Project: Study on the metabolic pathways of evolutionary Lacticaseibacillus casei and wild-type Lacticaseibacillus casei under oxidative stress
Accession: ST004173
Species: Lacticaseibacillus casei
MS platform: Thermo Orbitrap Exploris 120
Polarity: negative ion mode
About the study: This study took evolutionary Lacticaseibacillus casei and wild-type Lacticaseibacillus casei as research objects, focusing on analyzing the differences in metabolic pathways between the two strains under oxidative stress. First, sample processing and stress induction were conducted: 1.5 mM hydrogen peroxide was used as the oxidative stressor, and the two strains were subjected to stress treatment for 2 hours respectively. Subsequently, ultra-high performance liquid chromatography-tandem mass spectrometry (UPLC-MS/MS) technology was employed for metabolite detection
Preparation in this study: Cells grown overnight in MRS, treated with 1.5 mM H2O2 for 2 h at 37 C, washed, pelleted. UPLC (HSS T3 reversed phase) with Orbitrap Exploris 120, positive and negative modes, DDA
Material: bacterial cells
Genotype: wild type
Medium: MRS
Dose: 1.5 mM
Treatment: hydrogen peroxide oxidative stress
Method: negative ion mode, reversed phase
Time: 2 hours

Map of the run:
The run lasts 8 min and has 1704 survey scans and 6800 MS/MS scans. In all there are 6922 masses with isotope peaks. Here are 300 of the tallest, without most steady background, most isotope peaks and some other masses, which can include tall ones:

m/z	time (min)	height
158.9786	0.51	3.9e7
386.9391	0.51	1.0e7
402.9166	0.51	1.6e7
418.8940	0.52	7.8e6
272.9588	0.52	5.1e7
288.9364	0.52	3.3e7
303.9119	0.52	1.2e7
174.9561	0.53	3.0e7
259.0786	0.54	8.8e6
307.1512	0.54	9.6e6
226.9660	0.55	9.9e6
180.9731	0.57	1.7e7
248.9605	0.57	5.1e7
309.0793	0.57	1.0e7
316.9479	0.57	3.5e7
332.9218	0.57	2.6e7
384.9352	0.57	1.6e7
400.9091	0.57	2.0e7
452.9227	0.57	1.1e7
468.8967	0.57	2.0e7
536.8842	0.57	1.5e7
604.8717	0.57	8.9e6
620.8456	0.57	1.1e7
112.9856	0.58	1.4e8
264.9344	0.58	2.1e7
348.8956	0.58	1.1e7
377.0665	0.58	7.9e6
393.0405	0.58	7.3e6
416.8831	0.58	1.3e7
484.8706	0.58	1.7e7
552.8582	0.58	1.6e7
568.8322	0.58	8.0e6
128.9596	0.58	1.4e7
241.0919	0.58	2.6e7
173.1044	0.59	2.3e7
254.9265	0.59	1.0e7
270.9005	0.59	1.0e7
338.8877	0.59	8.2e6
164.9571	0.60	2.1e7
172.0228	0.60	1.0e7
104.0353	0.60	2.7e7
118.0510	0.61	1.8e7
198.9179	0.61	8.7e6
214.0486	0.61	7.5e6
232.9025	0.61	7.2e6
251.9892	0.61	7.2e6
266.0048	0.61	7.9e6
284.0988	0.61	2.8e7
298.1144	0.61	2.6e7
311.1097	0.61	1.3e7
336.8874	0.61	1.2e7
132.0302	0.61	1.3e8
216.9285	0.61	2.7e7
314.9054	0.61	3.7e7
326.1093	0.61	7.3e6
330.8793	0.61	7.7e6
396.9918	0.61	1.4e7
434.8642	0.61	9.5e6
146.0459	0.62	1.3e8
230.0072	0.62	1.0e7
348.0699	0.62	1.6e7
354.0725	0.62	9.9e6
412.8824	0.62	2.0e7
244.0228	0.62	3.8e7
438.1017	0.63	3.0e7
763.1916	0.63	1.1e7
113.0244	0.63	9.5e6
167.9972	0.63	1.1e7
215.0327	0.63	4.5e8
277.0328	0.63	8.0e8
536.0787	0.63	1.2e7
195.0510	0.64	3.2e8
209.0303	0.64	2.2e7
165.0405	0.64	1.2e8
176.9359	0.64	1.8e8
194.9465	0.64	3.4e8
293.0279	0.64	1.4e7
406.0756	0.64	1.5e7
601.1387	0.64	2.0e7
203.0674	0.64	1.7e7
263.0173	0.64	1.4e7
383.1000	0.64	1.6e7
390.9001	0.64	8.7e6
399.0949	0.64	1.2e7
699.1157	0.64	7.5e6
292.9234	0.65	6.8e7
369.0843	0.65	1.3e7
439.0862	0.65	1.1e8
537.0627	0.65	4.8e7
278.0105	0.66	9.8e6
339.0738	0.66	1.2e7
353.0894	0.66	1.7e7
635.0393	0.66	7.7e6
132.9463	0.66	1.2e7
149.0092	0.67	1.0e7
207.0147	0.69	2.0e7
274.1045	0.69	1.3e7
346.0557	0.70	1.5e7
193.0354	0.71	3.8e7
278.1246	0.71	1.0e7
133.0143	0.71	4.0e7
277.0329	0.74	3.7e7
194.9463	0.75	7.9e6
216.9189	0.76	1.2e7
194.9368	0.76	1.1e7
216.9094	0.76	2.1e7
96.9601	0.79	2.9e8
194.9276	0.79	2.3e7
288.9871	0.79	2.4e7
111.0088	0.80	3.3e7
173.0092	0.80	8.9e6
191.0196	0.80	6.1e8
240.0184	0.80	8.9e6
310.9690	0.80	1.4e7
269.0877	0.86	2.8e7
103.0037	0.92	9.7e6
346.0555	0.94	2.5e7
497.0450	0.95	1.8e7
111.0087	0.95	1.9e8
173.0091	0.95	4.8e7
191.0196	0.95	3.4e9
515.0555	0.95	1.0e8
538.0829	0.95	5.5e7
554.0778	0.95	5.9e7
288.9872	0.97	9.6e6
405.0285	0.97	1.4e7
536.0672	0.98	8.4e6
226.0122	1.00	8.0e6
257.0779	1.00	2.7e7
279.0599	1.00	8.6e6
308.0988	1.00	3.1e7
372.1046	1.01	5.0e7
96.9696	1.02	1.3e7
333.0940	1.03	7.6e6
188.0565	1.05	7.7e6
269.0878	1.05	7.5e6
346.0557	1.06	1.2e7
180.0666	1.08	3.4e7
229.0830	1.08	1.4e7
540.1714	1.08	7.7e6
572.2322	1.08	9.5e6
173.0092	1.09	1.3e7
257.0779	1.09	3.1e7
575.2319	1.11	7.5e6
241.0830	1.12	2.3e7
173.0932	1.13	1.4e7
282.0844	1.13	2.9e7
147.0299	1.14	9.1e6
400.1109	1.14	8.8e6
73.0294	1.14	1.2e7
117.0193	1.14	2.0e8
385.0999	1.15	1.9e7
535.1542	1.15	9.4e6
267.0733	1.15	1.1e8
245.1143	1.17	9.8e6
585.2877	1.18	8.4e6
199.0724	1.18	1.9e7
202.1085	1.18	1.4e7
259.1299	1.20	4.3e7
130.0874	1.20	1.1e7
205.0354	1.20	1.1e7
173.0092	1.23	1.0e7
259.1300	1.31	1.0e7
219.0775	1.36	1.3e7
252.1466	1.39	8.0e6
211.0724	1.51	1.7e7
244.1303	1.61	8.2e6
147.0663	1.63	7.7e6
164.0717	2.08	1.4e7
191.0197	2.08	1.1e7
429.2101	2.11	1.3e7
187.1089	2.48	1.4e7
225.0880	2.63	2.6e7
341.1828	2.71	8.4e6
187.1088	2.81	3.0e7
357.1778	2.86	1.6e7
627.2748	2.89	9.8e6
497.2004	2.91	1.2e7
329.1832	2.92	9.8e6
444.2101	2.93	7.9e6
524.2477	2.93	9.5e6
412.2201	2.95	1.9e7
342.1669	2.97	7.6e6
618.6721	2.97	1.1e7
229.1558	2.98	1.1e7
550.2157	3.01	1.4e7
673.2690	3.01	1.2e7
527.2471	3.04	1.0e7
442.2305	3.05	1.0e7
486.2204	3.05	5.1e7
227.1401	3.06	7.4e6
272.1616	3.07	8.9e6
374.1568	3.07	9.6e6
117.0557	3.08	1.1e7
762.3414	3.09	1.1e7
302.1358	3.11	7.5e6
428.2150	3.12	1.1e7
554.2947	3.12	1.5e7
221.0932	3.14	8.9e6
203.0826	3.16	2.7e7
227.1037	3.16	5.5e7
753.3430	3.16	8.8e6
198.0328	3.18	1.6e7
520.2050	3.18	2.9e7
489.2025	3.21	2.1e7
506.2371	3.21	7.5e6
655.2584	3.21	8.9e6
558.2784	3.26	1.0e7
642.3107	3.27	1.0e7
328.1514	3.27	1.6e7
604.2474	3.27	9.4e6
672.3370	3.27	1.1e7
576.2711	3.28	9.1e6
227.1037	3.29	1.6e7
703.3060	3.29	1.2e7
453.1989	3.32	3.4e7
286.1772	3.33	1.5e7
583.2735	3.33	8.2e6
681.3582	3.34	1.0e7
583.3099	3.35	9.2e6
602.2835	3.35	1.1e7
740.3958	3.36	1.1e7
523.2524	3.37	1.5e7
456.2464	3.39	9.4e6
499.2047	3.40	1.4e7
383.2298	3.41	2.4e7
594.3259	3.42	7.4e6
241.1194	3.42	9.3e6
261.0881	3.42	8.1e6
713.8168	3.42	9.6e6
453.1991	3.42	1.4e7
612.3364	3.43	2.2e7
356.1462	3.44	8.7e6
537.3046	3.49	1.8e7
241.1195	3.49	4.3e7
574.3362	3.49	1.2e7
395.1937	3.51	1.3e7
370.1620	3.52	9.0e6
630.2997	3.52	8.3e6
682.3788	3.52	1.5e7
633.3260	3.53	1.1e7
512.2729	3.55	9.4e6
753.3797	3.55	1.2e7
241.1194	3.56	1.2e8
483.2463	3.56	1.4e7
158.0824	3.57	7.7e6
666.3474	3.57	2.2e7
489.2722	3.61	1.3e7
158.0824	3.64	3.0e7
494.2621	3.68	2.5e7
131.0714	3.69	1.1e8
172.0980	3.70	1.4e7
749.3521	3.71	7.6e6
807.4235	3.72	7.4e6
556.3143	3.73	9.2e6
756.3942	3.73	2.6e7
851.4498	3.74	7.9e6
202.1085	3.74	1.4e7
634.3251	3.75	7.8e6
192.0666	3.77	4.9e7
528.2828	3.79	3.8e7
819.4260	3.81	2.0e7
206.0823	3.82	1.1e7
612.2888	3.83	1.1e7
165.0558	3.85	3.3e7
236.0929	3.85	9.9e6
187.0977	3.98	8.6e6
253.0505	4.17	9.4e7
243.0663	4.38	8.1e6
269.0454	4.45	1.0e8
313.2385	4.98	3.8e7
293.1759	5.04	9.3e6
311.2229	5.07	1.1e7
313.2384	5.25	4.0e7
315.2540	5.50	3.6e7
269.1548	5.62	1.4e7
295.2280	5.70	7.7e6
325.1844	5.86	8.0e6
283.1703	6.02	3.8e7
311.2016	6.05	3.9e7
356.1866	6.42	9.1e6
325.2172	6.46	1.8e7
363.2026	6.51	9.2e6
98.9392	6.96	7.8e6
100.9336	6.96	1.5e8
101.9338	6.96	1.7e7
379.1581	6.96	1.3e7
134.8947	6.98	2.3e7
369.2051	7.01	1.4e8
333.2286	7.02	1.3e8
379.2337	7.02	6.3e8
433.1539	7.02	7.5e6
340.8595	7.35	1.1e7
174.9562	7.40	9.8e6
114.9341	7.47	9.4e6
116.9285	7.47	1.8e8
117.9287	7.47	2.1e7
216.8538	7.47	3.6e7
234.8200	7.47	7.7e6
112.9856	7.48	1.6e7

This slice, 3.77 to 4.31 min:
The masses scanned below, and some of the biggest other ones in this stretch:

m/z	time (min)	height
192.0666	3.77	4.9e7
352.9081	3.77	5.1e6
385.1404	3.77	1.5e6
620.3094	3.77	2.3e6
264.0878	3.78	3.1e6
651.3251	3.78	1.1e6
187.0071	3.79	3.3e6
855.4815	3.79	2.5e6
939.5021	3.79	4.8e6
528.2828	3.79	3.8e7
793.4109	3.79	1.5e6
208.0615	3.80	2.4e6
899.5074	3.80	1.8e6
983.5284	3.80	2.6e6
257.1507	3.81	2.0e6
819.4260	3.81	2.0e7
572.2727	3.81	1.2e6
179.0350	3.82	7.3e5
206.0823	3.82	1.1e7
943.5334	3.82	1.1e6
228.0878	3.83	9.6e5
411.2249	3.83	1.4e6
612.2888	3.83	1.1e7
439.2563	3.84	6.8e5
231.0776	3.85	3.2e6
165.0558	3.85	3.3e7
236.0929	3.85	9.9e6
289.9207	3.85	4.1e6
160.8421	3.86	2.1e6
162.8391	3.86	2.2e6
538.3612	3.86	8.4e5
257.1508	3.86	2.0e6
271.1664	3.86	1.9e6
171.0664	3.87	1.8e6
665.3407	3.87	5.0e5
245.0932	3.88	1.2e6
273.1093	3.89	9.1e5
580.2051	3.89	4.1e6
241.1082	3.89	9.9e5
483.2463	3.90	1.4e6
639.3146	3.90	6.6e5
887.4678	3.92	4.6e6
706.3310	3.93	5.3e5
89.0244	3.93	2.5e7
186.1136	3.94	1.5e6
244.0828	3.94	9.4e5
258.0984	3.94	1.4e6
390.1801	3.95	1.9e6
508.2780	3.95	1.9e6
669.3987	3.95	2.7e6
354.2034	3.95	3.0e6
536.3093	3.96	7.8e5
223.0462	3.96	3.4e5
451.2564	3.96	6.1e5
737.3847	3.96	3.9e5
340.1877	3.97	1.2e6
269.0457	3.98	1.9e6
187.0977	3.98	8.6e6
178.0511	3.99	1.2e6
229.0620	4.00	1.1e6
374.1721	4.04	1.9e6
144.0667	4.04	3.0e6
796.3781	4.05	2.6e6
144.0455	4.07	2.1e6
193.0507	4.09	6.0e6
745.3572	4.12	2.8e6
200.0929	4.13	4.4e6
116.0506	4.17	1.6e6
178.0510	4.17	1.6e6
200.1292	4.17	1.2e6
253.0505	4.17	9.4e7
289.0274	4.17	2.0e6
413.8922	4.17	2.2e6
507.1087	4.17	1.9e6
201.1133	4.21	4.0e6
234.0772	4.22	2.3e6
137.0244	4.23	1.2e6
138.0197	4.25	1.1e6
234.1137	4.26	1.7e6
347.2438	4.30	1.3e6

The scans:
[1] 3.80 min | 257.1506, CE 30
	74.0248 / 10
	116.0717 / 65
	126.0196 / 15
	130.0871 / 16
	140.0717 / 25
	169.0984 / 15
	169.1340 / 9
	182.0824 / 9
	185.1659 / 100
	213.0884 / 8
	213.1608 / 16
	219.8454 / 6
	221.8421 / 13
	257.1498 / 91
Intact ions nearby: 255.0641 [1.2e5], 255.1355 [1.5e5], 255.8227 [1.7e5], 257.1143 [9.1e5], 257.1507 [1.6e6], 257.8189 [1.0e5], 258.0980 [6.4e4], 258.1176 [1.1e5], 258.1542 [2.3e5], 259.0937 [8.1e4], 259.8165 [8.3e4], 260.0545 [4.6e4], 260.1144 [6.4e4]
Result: The ion is C12H21N2O4-. Confidence 1.00. Likely class: Carboxylic acids and derivatives.
Fragment ions: 74.0248: C2H4NO2- (loss of C10H17NO2); 116.0717: C5H10NO2- (loss of C7H11NO2); 126.0196: C5H4NO3- (loss of C7H17NO); 130.0871: C6H12NO2- (loss of C6H9NO2); 140.0717: C7H10NO2- (loss of C5H11NO2); 169.0984: C8H13N2O2- (loss of C4H8O2); 169.1340: C9H17N2O- (loss of C3H4O3); 182.0824: C9H12NO3- (loss of C3H9NO); 185.1659: C10H21N2O- (loss of C2O3); 213.0884: C9H13N2O4- (loss of C3H8); 213.1608: C11H21N2O2- (loss of CO2); 257.1498: C12H21N2O4- (precursor)

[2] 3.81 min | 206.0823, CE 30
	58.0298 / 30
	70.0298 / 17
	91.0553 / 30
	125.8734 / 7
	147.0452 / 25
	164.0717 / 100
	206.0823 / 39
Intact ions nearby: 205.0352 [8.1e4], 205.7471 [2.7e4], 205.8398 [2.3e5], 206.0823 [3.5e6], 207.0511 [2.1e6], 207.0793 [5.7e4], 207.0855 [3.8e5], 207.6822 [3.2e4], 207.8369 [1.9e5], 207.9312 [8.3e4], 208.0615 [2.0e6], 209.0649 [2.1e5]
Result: [M-H]- of N-acetylphenylalanine (C11H13NO3); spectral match. CC(=O)NC(Cc1ccccc1)C(=O)O. Compound class: Carboxylic acids and derivatives.
Fragment ions: 58.0298: C2H4NO- (loss of C9H8O2); 70.0298: C3H4NO- (loss of C8H8O2); 91.0553: C7H7- (loss of C4H5NO3); 147.0452: C9H7O2- (loss of C2H5NO); 164.0717: C9H10NO2- (loss of C2H2O); 206.0823: C11H12NO3- (precursor)

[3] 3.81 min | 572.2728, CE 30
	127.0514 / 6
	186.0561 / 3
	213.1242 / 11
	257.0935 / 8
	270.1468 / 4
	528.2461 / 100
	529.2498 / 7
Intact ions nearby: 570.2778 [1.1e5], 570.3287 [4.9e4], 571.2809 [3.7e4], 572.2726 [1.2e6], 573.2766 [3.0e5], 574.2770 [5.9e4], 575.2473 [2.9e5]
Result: Ion C28H38N5O8-, likely [M-H]- of C28H39N5O8; structure open. Confidence 0.99. Likely class: Polypeptides.
Structure candidates for C28H39N5O8 [M-H]-, most likely first: CC(C)C(NC(=O)C1CCCN1C(=O)C(NC(=O)C(Cc1ccccc1)NC(=O)C1CCC(=O)N1)C(C)O)C(=O)O (in silico), p=0.22; other, p=0.78
Fragment ions: 127.0514: C5H7N2O2-; 213.1242: C10H17N2O3-; 257.0935: C14H13N2O3-; 270.1468: C12H20N3O4-; 528.2461: C26H34N5O7- (loss of C2H4O)

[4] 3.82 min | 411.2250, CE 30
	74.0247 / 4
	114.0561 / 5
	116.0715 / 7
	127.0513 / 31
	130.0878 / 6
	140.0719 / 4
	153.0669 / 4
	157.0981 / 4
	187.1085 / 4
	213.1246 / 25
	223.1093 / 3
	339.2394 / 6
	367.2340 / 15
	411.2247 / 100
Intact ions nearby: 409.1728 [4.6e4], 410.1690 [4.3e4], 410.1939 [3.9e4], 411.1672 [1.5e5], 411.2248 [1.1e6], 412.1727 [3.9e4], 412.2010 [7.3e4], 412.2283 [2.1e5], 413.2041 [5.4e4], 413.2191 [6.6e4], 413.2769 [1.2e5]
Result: Ion C19H31N4O6-, likely [M-H]- of C19H32N4O6; structure open. Confidence 0.99. Likely class: Polypeptides.
Fragment ions: 74.0247: C2H4NO2-; 114.0561: C5H8NO2-; 116.0715: C5H10NO2-; 127.0513: C5H7N2O2-; 130.0878: C6H12NO2-; 140.0719: C7H10NO2-; 153.0669: C7H9N2O2-; 157.0981: C7H13N2O2-; 187.1085: C8H15N2O3-; 213.1246: C10H17N2O3- (loss of C9H14N2O3); 223.1093: C11H15N2O3- (loss of C8H16N2O3); 339.2394: C17H31N4O3- (loss of C2O3); 367.2340: C18H31N4O4- (loss of CO2); 411.2247: C19H31N4O6- (precursor)

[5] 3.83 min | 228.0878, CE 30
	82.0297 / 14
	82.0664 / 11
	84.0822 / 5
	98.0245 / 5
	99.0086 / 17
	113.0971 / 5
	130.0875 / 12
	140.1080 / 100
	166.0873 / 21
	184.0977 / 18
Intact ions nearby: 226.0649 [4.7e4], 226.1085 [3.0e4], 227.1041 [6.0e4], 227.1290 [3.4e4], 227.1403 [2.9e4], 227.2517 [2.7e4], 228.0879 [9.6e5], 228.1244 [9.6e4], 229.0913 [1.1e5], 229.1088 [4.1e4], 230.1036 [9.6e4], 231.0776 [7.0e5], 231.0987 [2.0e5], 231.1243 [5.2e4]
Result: Ion C10H14NO5-, likely [M-H]- of C10H15NO5; structure open. Confidence 1.00. Likely class: Carboxylic acids and derivatives.
Structure candidates for C10H15NO5 [M-H]-, most likely first: 2-[[(Z)-3-carboxyprop-2-enoyl]amino]-4-methylpentanoic acid, CC(C)CC(NC(=O)C=CC(=O)O)C(=O)O, p=0.20; CC(C)CC1NC(=O)C(CC(=O)O)OC1=O (in silico), p=0.08; other, p=0.72
Fragment ions: 82.0297: C4H4NO- (loss of C6H10O4); 82.0664: C5H8N- (loss of C5H6O5); 84.0822: C5H10N- (loss of C5H4O5); 98.0245: C4H4NO2- (loss of C6H10O3); 99.0086: C4H3O3- (loss of C6H11NO2); 113.0971: C7H13O- (loss of C3HNO4); 130.0875: C6H12NO2- (loss of C4H2O3); 140.1080: C8H14NO- (loss of C2O4); 166.0873: C9H12NO2- (loss of CH2O3); 184.0977: C9H14NO3- (loss of CO2)

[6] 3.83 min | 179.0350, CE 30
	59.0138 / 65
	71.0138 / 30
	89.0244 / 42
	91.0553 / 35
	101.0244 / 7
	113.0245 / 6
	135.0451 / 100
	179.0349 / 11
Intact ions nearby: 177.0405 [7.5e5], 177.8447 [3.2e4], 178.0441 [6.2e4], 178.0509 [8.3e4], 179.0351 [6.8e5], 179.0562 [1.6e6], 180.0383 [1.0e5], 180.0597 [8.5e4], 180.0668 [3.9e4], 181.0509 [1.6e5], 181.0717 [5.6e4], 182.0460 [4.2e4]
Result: Ion C9H7O4-, likely [M-H]- of C9H8O4; structure open. Confidence 0.98.
Fragment ions: 59.0138: C2H3O2- (loss of C7H4O2); 71.0138: C3H3O2- (loss of C6H4O2); 91.0553: C7H7- (loss of C2O4); 113.0245: C5H5O3- (loss of C4H2O); 135.0451: C8H7O2- (loss of CO2); 179.0349: C9H7O4- (precursor)

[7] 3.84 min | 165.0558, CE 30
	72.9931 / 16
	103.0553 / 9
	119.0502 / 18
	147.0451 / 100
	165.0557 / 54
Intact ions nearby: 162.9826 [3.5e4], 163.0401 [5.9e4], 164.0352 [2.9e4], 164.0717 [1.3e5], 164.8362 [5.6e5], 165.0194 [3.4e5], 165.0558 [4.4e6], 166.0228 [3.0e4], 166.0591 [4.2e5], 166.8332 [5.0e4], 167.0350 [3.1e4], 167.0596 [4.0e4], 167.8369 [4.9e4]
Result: The ion is C9H9O3-. Confidence 1.00.
Fragment ions: 72.9931: C2HO3- (loss of C7H8); 103.0553: C8H7- (loss of CH2O3); 119.0502: C8H7O- (loss of CH2O2); 147.0451: C9H7O2- (loss of H2O); 165.0557: C9H9O3- (precursor)

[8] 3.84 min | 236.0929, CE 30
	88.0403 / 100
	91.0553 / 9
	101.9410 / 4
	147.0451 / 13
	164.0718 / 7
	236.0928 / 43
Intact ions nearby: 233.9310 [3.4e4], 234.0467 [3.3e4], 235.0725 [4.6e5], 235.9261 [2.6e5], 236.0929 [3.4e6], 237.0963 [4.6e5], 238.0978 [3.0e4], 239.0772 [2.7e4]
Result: C12H15NO4, seen as [M-H]-. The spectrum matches N-lactoyl-phenylalanine, CC(O)C(=O)NC(Cc1ccccc1)C(=O)O (MSI level 2). Compound class: Organic acids and derivatives > Carboxylic acids and derivatives.
Fragment ions: 88.0403: C3H6NO2- (loss of C9H8O2); 91.0553: C7H7- (loss of C5H7NO4); 147.0451: C9H7O2- (loss of C3H7NO2); 164.0718: C9H10NO2- (loss of C3H4O2); 236.0928: C12H14NO4- (precursor)

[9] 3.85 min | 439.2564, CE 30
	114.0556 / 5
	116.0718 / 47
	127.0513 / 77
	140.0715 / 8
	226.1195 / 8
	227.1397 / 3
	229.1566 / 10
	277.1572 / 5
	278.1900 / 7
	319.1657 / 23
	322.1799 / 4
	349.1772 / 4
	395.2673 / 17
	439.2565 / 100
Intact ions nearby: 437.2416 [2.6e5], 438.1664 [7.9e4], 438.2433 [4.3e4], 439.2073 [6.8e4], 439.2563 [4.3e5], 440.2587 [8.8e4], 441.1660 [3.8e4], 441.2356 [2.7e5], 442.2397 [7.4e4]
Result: Ion C21H35N4O6-, likely [M-H]- of C21H36N4O6; structure open. Confidence 0.99. Likely class: Polypeptides.
Fragment ions: 114.0556: C5H8NO2-; 116.0718: C5H10NO2-; 127.0513: C5H7N2O2-; 140.0715: C7H10NO2-; 226.1195: C10H16N3O3-; 227.1397: C11H19N2O3-; 229.1566: C11H21N2O3-; 319.1657: C17H23N2O4- (loss of C4H12N2O2); 349.1772: C18H25N2O5- (loss of C3H10N2O); 395.2673: C20H35N4O4- (loss of CO2); 439.2565: C21H35N4O6- (precursor)

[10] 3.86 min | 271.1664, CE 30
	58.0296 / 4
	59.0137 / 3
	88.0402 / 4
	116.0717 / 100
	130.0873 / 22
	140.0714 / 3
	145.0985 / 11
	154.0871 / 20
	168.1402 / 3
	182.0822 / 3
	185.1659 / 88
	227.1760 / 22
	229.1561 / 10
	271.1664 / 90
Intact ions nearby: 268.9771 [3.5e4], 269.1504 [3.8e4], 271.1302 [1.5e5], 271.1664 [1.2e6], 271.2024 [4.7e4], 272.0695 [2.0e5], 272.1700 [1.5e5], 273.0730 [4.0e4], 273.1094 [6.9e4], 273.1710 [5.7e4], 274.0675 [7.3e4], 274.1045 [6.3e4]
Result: The ion is C13H23N2O4-. Confidence 1.00. Likely class: Carboxylic acids and derivatives.
Fragment ions: 88.0402: C3H6NO2- (loss of C10H17NO2); 116.0717: C5H10NO2- (loss of C8H13NO2); 130.0873: C6H12NO2- (loss of C7H11NO2); 145.0985: C6H13N2O2- (loss of C7H10O2); 154.0871: C8H12NO2- (loss of C5H11NO2); 185.1659: C10H21N2O- (loss of C3H2O3); 227.1760: C12H23N2O2- (loss of CO2); 229.1561: C11H21N2O3- (loss of C2H2O); 271.1664: C13H23N2O4- (precursor)

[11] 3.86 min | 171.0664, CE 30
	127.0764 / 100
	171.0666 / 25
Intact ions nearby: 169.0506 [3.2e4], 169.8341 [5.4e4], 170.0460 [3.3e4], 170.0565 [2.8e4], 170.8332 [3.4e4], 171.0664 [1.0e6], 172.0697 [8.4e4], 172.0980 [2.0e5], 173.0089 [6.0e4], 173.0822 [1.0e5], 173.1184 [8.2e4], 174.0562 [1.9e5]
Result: Ion C8H11O4-, likely [M-H]- of C8H12O4; structure open. Confidence 0.99.
Fragment ions: 127.0764: C7H11O2- (loss of CO2); 171.0666: C8H11O4- (precursor)

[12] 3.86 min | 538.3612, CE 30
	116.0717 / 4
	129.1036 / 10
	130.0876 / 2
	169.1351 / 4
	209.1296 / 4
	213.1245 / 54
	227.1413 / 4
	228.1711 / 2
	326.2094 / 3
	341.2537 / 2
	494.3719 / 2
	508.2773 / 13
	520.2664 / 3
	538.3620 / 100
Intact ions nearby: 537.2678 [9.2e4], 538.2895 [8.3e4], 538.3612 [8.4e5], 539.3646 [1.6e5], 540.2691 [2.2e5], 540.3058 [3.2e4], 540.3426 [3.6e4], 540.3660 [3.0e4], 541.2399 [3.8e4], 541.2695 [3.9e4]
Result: Ion C27H48N5O6-, likely [M-H]- of C27H49N5O6; structure open. Confidence 0.99. Likely class: Polypeptides.
Fragment ions: 116.0717: C5H10NO2-; 129.1036: C6H13N2O-; 130.0876: C6H12NO2-; 169.1351: C9H17N2O-; 209.1296: C11H17N2O2-; 213.1245: C10H17N2O3-; 228.1711: C11H22N3O2-; 494.3719: C26H48N5O4- (loss of CO2); 538.3620: C27H48N5O6- (precursor)

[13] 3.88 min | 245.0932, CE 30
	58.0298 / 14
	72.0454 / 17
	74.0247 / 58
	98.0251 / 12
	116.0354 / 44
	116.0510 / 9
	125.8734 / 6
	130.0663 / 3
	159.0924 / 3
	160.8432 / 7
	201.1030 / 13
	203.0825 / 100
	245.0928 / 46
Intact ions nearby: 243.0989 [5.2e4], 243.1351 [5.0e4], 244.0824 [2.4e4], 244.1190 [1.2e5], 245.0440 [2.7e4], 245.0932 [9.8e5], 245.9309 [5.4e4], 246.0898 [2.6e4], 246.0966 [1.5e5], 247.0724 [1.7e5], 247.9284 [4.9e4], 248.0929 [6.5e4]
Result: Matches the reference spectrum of N-Acetyltryptophan. Formula C13H14N2O3, ion [M-H]-, structure CC(=O)NC(Cc1c[nH]c2ccccc12)C(=O)O. Class: Organic acids and derivatives / Carboxylic acids and derivatives.
Fragment ions: 58.0298: C2H4NO- (loss of C11H9NO2); 72.0454: C3H6NO- (loss of C10H7NO2); 74.0247: C2H4NO2- glycinate; 98.0251: C4H4NO2- (loss of C9H9NO); 116.0354: C4H6NO3- (loss of C9H7N); 130.0663: C9H8N- (loss of C4H5NO3); 159.0924: C10H11N2- (loss of C3H2O3); 201.1030: C12H13N2O- (loss of CO2); 203.0825: C11H11N2O2- (loss of C2H2O); 245.0928: C13H13N2O3- (precursor)

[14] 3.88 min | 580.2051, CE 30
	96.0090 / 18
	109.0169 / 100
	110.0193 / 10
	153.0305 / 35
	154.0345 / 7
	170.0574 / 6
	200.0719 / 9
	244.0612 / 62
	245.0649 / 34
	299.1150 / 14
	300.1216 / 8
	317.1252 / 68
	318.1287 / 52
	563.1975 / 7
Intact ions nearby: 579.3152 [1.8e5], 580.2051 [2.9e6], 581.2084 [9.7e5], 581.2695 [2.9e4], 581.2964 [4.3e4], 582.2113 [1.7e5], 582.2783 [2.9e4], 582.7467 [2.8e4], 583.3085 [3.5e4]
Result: Ion C28H30N5O9-, likely [M-H]- of C28H31N5O9; structure open. Confidence 0.95.
Fragment ions: 96.0090: C4H2NO2-; 109.0169: C5H3NO2-•; 153.0305: C6H5N2O3-; 170.0574: C6H8N3O3-; 200.0719: C12H10NO2-; 244.0612: C13H10NO4-; 245.0649: C8H11N3O6-•; 299.1150: C15H15N4O3-; 317.1252: C15H17N4O4-; 318.1287: C24H16N-

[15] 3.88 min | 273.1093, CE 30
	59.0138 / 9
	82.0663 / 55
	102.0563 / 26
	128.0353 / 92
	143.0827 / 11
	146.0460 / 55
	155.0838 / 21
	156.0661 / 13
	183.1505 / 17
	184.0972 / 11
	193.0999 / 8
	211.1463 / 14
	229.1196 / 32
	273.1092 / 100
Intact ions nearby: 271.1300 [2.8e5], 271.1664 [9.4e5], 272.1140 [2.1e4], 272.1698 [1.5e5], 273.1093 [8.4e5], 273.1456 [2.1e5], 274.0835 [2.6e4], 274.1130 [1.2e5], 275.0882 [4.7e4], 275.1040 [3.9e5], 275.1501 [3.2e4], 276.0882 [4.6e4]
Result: Ion C11H17N2O6-, likely [M-H]- of C11H18N2O6; structure open. Confidence 0.99. Likely class: Carboxylic acids and derivatives.
Structure candidates for C11H18N2O6 [M-H]-, most likely first: CC(C)C(NC=O)C(=O)NC(CCC(=O)O)C(=O)O (in silico), p=0.06; CC(C)CC(=NO)C(=O)NC(CCC(=O)O)C(=O)O (in silico), p=0.04; other, p=0.90
Fragment ions: 59.0138: C2H3O2-; 82.0663: C5H8N- (loss of C6H9NO6); 102.0563: C4H8NO2- (loss of C7H9NO4); 128.0353: C5H6NO3- (loss of C6H11NO3); 143.0827: C6H11N2O2- (loss of C5H6O4); 146.0460: C5H8NO4- (loss of C6H9NO2); 156.0661: C7H10NO3- (loss of C4H7NO3); 184.0972: C9H14NO3- (loss of C2H3NO3); 229.1196: C10H17N2O4- (loss of CO2); 273.1092: C11H17N2O6- (precursor)

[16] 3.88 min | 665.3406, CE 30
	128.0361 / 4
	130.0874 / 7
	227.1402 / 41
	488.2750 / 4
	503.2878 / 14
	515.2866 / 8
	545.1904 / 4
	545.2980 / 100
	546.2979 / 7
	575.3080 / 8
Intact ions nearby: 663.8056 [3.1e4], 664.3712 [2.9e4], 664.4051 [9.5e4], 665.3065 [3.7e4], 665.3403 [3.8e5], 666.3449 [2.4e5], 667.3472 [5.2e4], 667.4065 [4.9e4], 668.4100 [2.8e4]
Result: Losses from the precursor: C6H10O5 to 503.2878. Fragments with one fitting formula: 130.0874 C6H12NO2-.

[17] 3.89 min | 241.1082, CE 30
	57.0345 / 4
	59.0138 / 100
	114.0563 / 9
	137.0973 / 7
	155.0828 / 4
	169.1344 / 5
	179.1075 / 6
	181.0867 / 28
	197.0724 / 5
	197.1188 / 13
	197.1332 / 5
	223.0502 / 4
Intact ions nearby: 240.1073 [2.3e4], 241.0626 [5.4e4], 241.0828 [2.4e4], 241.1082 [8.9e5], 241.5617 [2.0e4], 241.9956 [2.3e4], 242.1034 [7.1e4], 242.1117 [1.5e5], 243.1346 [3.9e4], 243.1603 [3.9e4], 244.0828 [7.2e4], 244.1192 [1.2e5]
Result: The ion is C12H17O5-. Confidence 1.00.
Fragment ions: 57.0345: C3H5O- (loss of C9H12O4); 59.0138: C2H3O2- (loss of C10H14O3); 137.0973: C9H13O- (loss of C3H4O4); 179.1075: C11H15O2- (loss of CH2O3); 181.0867: C10H13O3- (loss of C2H4O2); 197.1188: C11H17O3- (loss of CO2)

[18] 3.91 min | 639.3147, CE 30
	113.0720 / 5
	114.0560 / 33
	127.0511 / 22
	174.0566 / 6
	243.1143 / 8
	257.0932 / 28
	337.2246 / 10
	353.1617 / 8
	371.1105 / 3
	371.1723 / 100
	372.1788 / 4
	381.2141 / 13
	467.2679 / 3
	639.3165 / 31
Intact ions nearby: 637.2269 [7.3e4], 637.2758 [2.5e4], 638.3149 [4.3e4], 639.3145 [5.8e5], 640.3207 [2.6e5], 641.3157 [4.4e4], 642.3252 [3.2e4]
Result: Ion C32H43N6O8-, likely [M-H]- of C32H44N6O8; structure open. Confidence 0.98. Likely class: Polypeptides.
Structure candidates for C32H44N6O8 [M-H]-, most likely first: CC(NC(=O)C1CCCN1C(=O)C(Cc1ccccc1)NC(=O)C1CCC(=O)N1)C(=O)NC(C(=O)N1CCCC1C(=O)O)C(C)C (in silico), p=0.19; other, p=0.81
Fragment ions: 113.0720: C5H9N2O-; 114.0560: C5H8NO2-; 127.0511: C5H7N2O2-; 174.0566: C10H8NO2-; 243.1143: C14H15N2O2-; 257.0932: C14H13N2O3-; 337.2246: C17H29N4O3-; 353.1617: C19H21N4O3-; 371.1723: C19H23N4O4-; 381.2141: C18H29N4O5-; 639.3165: C32H43N6O8- (precursor)

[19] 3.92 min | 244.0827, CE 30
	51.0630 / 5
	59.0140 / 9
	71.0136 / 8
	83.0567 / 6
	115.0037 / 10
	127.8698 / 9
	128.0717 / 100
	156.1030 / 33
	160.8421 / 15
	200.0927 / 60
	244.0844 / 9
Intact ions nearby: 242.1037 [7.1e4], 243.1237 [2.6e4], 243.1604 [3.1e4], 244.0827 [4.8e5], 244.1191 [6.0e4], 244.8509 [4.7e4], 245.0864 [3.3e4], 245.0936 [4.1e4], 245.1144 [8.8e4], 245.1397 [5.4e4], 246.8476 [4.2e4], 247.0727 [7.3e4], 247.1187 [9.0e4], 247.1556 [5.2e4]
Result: Ion C10H14NO6-, likely [M-H]- of C10H15NO6; structure open. Confidence 0.99. Likely class: Carboxylic acids and derivatives.
Structure candidates for C10H15NO6 [M-H]-, most likely first: O=C(O)CC(C(=O)O)N1CCCCC1C(=O)O (in silico), p=0.17; other, p=0.83
Fragment ions: 59.0140: C2H3O2- (loss of C8H11NO4); 71.0136: C3H3O2- (loss of C7H11NO4); 115.0037: C4H3O4- (loss of C6H11NO2); 128.0717: C6H10NO2- (loss of C4H4O4); 156.1030: C8H14NO2- (loss of C2O4); 200.0927: C9H14NO4- (loss of CO2); 244.0844: C10H14NO6- (precursor)

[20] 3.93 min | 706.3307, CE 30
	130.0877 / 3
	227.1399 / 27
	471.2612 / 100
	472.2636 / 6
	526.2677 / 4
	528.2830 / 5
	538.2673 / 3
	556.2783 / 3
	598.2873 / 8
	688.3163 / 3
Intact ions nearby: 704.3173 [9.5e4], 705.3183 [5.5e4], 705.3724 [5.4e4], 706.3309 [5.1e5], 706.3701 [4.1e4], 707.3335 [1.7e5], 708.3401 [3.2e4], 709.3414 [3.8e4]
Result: C36H46FN7O5P- fits the precursor's mass; [M-H]- of C36H47FN7O5P. Structure not assigned.

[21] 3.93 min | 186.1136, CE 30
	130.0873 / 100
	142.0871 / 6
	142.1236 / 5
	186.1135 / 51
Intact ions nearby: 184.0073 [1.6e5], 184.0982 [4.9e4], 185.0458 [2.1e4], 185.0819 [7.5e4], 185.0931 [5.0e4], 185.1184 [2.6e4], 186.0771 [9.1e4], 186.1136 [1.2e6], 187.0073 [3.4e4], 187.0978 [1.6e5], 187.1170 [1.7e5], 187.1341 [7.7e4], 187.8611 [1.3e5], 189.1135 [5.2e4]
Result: Ion C9H16NO3-, likely [M-H]- of C9H17NO3; structure open. Confidence 0.99. Likely class: Carboxylic acids and derivatives.
Fragment ions: 130.0873: C6H12NO2- (loss of C3H4O); 142.0871: C7H12NO2- (loss of C2H4O); 142.1236: C8H16NO- (loss of CO2); 186.1135: C9H16NO3- (precursor)

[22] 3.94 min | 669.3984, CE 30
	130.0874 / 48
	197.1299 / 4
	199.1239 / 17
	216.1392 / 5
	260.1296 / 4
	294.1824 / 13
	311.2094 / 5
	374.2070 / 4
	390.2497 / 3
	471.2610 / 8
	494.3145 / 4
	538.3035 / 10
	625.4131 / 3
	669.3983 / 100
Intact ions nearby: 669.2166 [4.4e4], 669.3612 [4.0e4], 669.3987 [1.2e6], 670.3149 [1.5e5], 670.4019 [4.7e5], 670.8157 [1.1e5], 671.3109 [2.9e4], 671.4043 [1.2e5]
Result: The ion is C35H53N6O7-. Confidence 0.98. Likely class: Polypeptides.
Fragment ions: 130.0874: C6H12NO2-; 197.1299: C10H17N2O2-; 199.1239: C13H15N2-; 216.1392: C14H18NO-; 260.1296: C15H18NO3-; 294.1824: C15H24N3O3-; 311.2094: C15H27N4O3-; 390.2497: C19H36NO7-; 471.2610: C25H35N4O5- (loss of C10H18N2O2); 494.3145: C28H40N5O3- (loss of C7H13NO4); 538.3035: C29H40N5O5- (loss of C6H13NO2); 669.3983: C35H53N6O7- (precursor)

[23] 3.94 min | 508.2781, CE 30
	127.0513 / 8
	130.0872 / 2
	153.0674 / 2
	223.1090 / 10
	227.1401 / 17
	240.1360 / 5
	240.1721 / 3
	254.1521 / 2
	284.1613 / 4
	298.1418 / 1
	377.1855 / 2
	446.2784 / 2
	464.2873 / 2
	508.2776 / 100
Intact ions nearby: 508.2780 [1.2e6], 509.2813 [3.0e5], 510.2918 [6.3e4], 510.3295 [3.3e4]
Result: The ion is C24H38N5O7-. Confidence 1.00. Likely class: Polypeptides.
Fragment ions: 127.0513: C5H7N2O2-; 130.0872: C6H12NO2-; 153.0674: C7H9N2O2-; 223.1090: C11H15N2O3-; 227.1401: C11H19N2O3-; 240.1360: C11H18N3O3-; 240.1721: C12H22N3O2-; 284.1613: C13H22N3O4-; 446.2784: C23H36N5O4- (loss of CH2O3); 464.2873: C23H38N5O5- (loss of CO2); 508.2776: C24H38N5O7- (precursor)

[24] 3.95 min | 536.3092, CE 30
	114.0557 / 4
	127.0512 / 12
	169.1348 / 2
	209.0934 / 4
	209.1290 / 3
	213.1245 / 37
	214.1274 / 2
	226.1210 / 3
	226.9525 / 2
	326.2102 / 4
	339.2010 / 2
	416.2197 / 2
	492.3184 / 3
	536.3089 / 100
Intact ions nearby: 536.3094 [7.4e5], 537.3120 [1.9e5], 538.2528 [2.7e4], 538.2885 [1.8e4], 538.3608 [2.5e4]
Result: Ion C26H42N5O7-, likely [M-H]- of C26H43N5O7; structure open. Confidence 0.98.
Fragment ions: 114.0557: C5H8NO2-; 127.0512: C5H7N2O2-; 169.1348: C9H17N2O-; 209.0934: C10H13N2O3-; 209.1290: C11H17N2O2-; 213.1245: C10H17N2O3-; 416.2197: C22H30N3O5- (loss of C4H12N2O2); 492.3184: C25H42N5O5- (loss of CO2); 536.3089: C26H42N5O7- (precursor)

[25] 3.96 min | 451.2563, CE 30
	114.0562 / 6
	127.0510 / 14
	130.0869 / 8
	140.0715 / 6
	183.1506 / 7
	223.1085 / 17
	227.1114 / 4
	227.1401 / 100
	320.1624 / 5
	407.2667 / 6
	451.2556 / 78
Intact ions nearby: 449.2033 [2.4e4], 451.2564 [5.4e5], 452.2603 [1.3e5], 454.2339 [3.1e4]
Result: Ion C22H35N4O6-, likely [M-H]- of C22H36N4O6; structure open. Confidence 1.00. Likely class: Polypeptides.
Fragment ions: 114.0562: C5H8NO2-; 127.0510: C5H7N2O2-; 130.0869: C6H12NO2-; 140.0715: C7H10NO2-; 183.1506: C10H19N2O-; 223.1085: C11H15N2O3-; 227.1401: C11H19N2O3-; 320.1624: C16H22N3O4- (loss of C6H13NO2); 407.2667: C21H35N4O4- (loss of CO2); 451.2556: C22H35N4O6- (precursor)

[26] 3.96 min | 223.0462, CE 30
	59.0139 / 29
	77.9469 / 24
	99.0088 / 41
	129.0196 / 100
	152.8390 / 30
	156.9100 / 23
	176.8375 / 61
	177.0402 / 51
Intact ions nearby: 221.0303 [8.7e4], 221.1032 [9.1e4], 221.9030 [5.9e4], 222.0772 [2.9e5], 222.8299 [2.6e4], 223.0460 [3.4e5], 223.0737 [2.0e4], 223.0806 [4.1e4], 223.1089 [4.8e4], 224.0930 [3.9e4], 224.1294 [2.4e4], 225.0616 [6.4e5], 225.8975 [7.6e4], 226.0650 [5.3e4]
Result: The ion is C7H11O8-. Confidence 1.00.
Fragment ions: 59.0139: C2H3O2- (loss of C5H8O6); 99.0088: C4H3O3- (loss of C3H8O5); 129.0196: C5H5O4- (loss of C2H6O4); 177.0402: C6H9O6- (loss of CH2O2)

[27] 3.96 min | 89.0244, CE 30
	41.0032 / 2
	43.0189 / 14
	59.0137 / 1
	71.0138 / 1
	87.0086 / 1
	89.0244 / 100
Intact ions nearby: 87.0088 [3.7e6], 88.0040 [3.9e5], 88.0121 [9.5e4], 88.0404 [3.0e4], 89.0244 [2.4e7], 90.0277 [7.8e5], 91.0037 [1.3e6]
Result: The ion is C3H5O3-. Confidence 1.00.
Fragment ions: 41.0032: C2HO- (loss of CH4O2); 43.0189: C2H3O- (loss of CH2O2); 59.0137: C2H3O2- (loss of CH2O); 71.0138: C3H3O2- (loss of H2O); 89.0244: C3H5O3- (precursor)

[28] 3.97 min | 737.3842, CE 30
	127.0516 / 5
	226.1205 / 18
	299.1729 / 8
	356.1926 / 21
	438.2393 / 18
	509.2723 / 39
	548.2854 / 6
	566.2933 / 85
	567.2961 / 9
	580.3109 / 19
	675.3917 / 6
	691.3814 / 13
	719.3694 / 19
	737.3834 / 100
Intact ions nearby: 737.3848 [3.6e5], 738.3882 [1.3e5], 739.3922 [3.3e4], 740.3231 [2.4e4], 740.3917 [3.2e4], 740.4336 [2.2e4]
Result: Fragments with one fitting formula: 127.0516 C5H7N2O2-.

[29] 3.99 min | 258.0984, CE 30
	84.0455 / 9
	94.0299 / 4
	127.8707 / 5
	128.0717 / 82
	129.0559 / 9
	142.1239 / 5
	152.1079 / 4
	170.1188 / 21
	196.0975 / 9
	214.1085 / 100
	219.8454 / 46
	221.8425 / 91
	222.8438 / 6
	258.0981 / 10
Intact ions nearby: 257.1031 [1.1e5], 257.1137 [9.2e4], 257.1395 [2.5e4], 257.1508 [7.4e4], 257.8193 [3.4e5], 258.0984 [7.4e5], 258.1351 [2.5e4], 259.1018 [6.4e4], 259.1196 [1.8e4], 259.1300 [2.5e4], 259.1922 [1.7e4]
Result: The ion is C11H16NO6-. Confidence 1.00. Likely class: Carboxylic acids and derivatives.
Fragment ions: 84.0455: C4H6NO- (loss of C7H10O5); 94.0299: C5H4NO- (loss of C6H12O5); 128.0717: C6H10NO2- (loss of C5H6O4); 129.0559: C6H9O3- (loss of C5H7NO3); 142.1239: C8H16NO- (loss of C3O5); 152.1079: C9H14NO- (loss of C2H2O5); 170.1188: C9H16NO2- (loss of C2O4); 196.0975: C10H14NO3- (loss of CH2O3); 214.1085: C10H16NO4- (loss of CO2); 258.0981: C11H16NO6- (precursor)

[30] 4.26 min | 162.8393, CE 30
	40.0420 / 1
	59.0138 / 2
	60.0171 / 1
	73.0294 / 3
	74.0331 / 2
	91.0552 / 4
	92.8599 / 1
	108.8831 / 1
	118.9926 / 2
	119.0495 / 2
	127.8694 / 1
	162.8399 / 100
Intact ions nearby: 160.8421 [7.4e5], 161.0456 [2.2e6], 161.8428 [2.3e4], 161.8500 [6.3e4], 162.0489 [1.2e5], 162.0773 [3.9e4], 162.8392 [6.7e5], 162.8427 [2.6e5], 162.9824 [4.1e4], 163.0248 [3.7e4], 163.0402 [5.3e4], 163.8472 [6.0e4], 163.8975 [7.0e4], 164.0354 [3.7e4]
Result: Unknown.

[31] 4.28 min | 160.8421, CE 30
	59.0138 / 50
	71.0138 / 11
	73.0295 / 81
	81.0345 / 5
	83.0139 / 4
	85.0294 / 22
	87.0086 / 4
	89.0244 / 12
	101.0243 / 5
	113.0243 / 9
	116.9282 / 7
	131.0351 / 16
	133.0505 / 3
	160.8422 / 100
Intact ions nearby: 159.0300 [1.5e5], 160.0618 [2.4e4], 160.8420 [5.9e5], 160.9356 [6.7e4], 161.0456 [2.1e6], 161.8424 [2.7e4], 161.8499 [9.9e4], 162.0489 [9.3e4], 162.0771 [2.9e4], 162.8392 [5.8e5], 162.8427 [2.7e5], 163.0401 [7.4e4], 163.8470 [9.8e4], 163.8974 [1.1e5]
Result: Unassigned. The spectrum may be mixed.

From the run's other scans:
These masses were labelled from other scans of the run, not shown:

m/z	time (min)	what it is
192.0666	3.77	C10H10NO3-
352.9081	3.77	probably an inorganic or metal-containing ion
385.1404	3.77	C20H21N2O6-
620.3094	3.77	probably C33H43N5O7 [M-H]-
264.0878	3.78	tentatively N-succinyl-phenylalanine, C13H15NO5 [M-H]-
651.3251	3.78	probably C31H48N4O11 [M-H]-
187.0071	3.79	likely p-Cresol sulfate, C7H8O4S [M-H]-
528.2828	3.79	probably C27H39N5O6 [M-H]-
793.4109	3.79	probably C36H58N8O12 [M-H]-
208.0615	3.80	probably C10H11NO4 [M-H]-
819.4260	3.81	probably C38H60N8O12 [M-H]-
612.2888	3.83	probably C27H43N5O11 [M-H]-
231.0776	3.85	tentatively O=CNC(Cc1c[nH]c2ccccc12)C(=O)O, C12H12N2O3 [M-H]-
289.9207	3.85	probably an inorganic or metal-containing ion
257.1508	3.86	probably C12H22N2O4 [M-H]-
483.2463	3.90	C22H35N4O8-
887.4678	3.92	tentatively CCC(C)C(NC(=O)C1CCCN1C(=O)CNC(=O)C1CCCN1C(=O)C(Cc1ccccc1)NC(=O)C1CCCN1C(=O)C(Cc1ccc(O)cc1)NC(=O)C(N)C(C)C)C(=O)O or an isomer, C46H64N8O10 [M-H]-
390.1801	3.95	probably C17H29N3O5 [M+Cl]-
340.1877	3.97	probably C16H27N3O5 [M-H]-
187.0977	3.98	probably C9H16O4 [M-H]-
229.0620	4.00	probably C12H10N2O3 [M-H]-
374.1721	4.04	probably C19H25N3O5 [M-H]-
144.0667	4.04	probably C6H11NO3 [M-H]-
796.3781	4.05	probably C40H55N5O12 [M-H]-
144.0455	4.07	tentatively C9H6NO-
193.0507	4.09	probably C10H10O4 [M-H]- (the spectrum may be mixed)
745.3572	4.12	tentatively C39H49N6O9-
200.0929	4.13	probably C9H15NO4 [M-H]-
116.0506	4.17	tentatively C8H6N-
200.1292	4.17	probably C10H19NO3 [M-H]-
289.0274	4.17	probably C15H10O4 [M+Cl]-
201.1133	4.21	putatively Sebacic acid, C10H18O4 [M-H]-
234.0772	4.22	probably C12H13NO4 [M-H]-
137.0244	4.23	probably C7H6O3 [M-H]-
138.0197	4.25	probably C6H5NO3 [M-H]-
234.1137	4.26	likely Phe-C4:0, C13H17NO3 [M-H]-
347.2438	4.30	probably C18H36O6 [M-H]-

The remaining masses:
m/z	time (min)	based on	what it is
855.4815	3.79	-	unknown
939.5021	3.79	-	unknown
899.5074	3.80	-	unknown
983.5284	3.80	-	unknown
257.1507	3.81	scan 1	C12H21N2O4-
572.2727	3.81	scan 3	probably C28H39N5O8 [M-H]-
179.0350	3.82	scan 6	probably C9H8O4 [M-H]-
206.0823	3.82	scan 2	putatively N-acetylphenylalanine, C11H13NO3 [M-H]-
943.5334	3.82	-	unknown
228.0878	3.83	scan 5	probably C10H15NO5 [M-H]-
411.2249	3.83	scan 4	probably C19H32N4O6 [M-H]-
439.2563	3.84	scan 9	probably C21H36N4O6 [M-H]-
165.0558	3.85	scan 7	C9H9O3-
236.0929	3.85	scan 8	putatively N-lactoyl-phenylalanine, C12H15NO4 [M-H]-
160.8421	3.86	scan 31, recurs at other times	unknown (perhaps background, or a peak's tail)
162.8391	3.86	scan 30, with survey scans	probably an isotope peak of 160.8421
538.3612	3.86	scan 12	probably C27H49N5O6 [M-H]-
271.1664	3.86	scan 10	C13H23N2O4-
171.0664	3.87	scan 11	probably C8H12O4 [M-H]-
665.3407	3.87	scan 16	unknown
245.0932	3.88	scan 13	putatively N-Acetyltryptophan, C13H14N2O3 [M-H]-
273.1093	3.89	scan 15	probably C11H18N2O6 [M-H]-
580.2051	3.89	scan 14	probably C28H31N5O9 [M-H]-
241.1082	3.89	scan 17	C12H17O5-
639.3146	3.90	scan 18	probably C32H44N6O8 [M-H]-
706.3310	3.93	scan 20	probably C36H47FN7O5P [M-H]-
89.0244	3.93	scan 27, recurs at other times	C3H5O3- (perhaps background, or a peak's tail)
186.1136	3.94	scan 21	probably C9H17NO3 [M-H]-
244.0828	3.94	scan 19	probably C10H15NO6 [M-H]-
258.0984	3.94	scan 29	C11H16NO6-
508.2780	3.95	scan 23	C24H38N5O7-
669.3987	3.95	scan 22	C35H53N6O7-
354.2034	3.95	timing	probably [M-H]- of the molecule that gives 390.1801 (C17H29N3O5)
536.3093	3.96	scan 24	probably C26H43N5O7 [M-H]-
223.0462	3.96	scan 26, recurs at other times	C7H11O8- (perhaps background, or a peak's tail)
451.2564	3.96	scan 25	probably C22H36N4O6 [M-H]-
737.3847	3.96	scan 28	unknown
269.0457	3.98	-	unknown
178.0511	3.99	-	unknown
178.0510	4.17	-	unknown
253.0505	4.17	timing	probably [M-H]- of the molecule that gives 289.0274 (C15H10O4)
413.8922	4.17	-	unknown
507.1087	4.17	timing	probably [2M-H]- of the molecule that gives 289.0274 (C15H10O4)

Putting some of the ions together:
- At 3.95 min, 2 masses probably come from one molecule, C17H29N3O5: 390.1801 [M+Cl]- and 354.2034 [M-H]-.
- At 4.17 min, 3 masses probably come from one molecule, C15H10O4: 289.0274 [M+Cl]-, 253.0505 [M-H]- and 507.1087 [2M-H]-.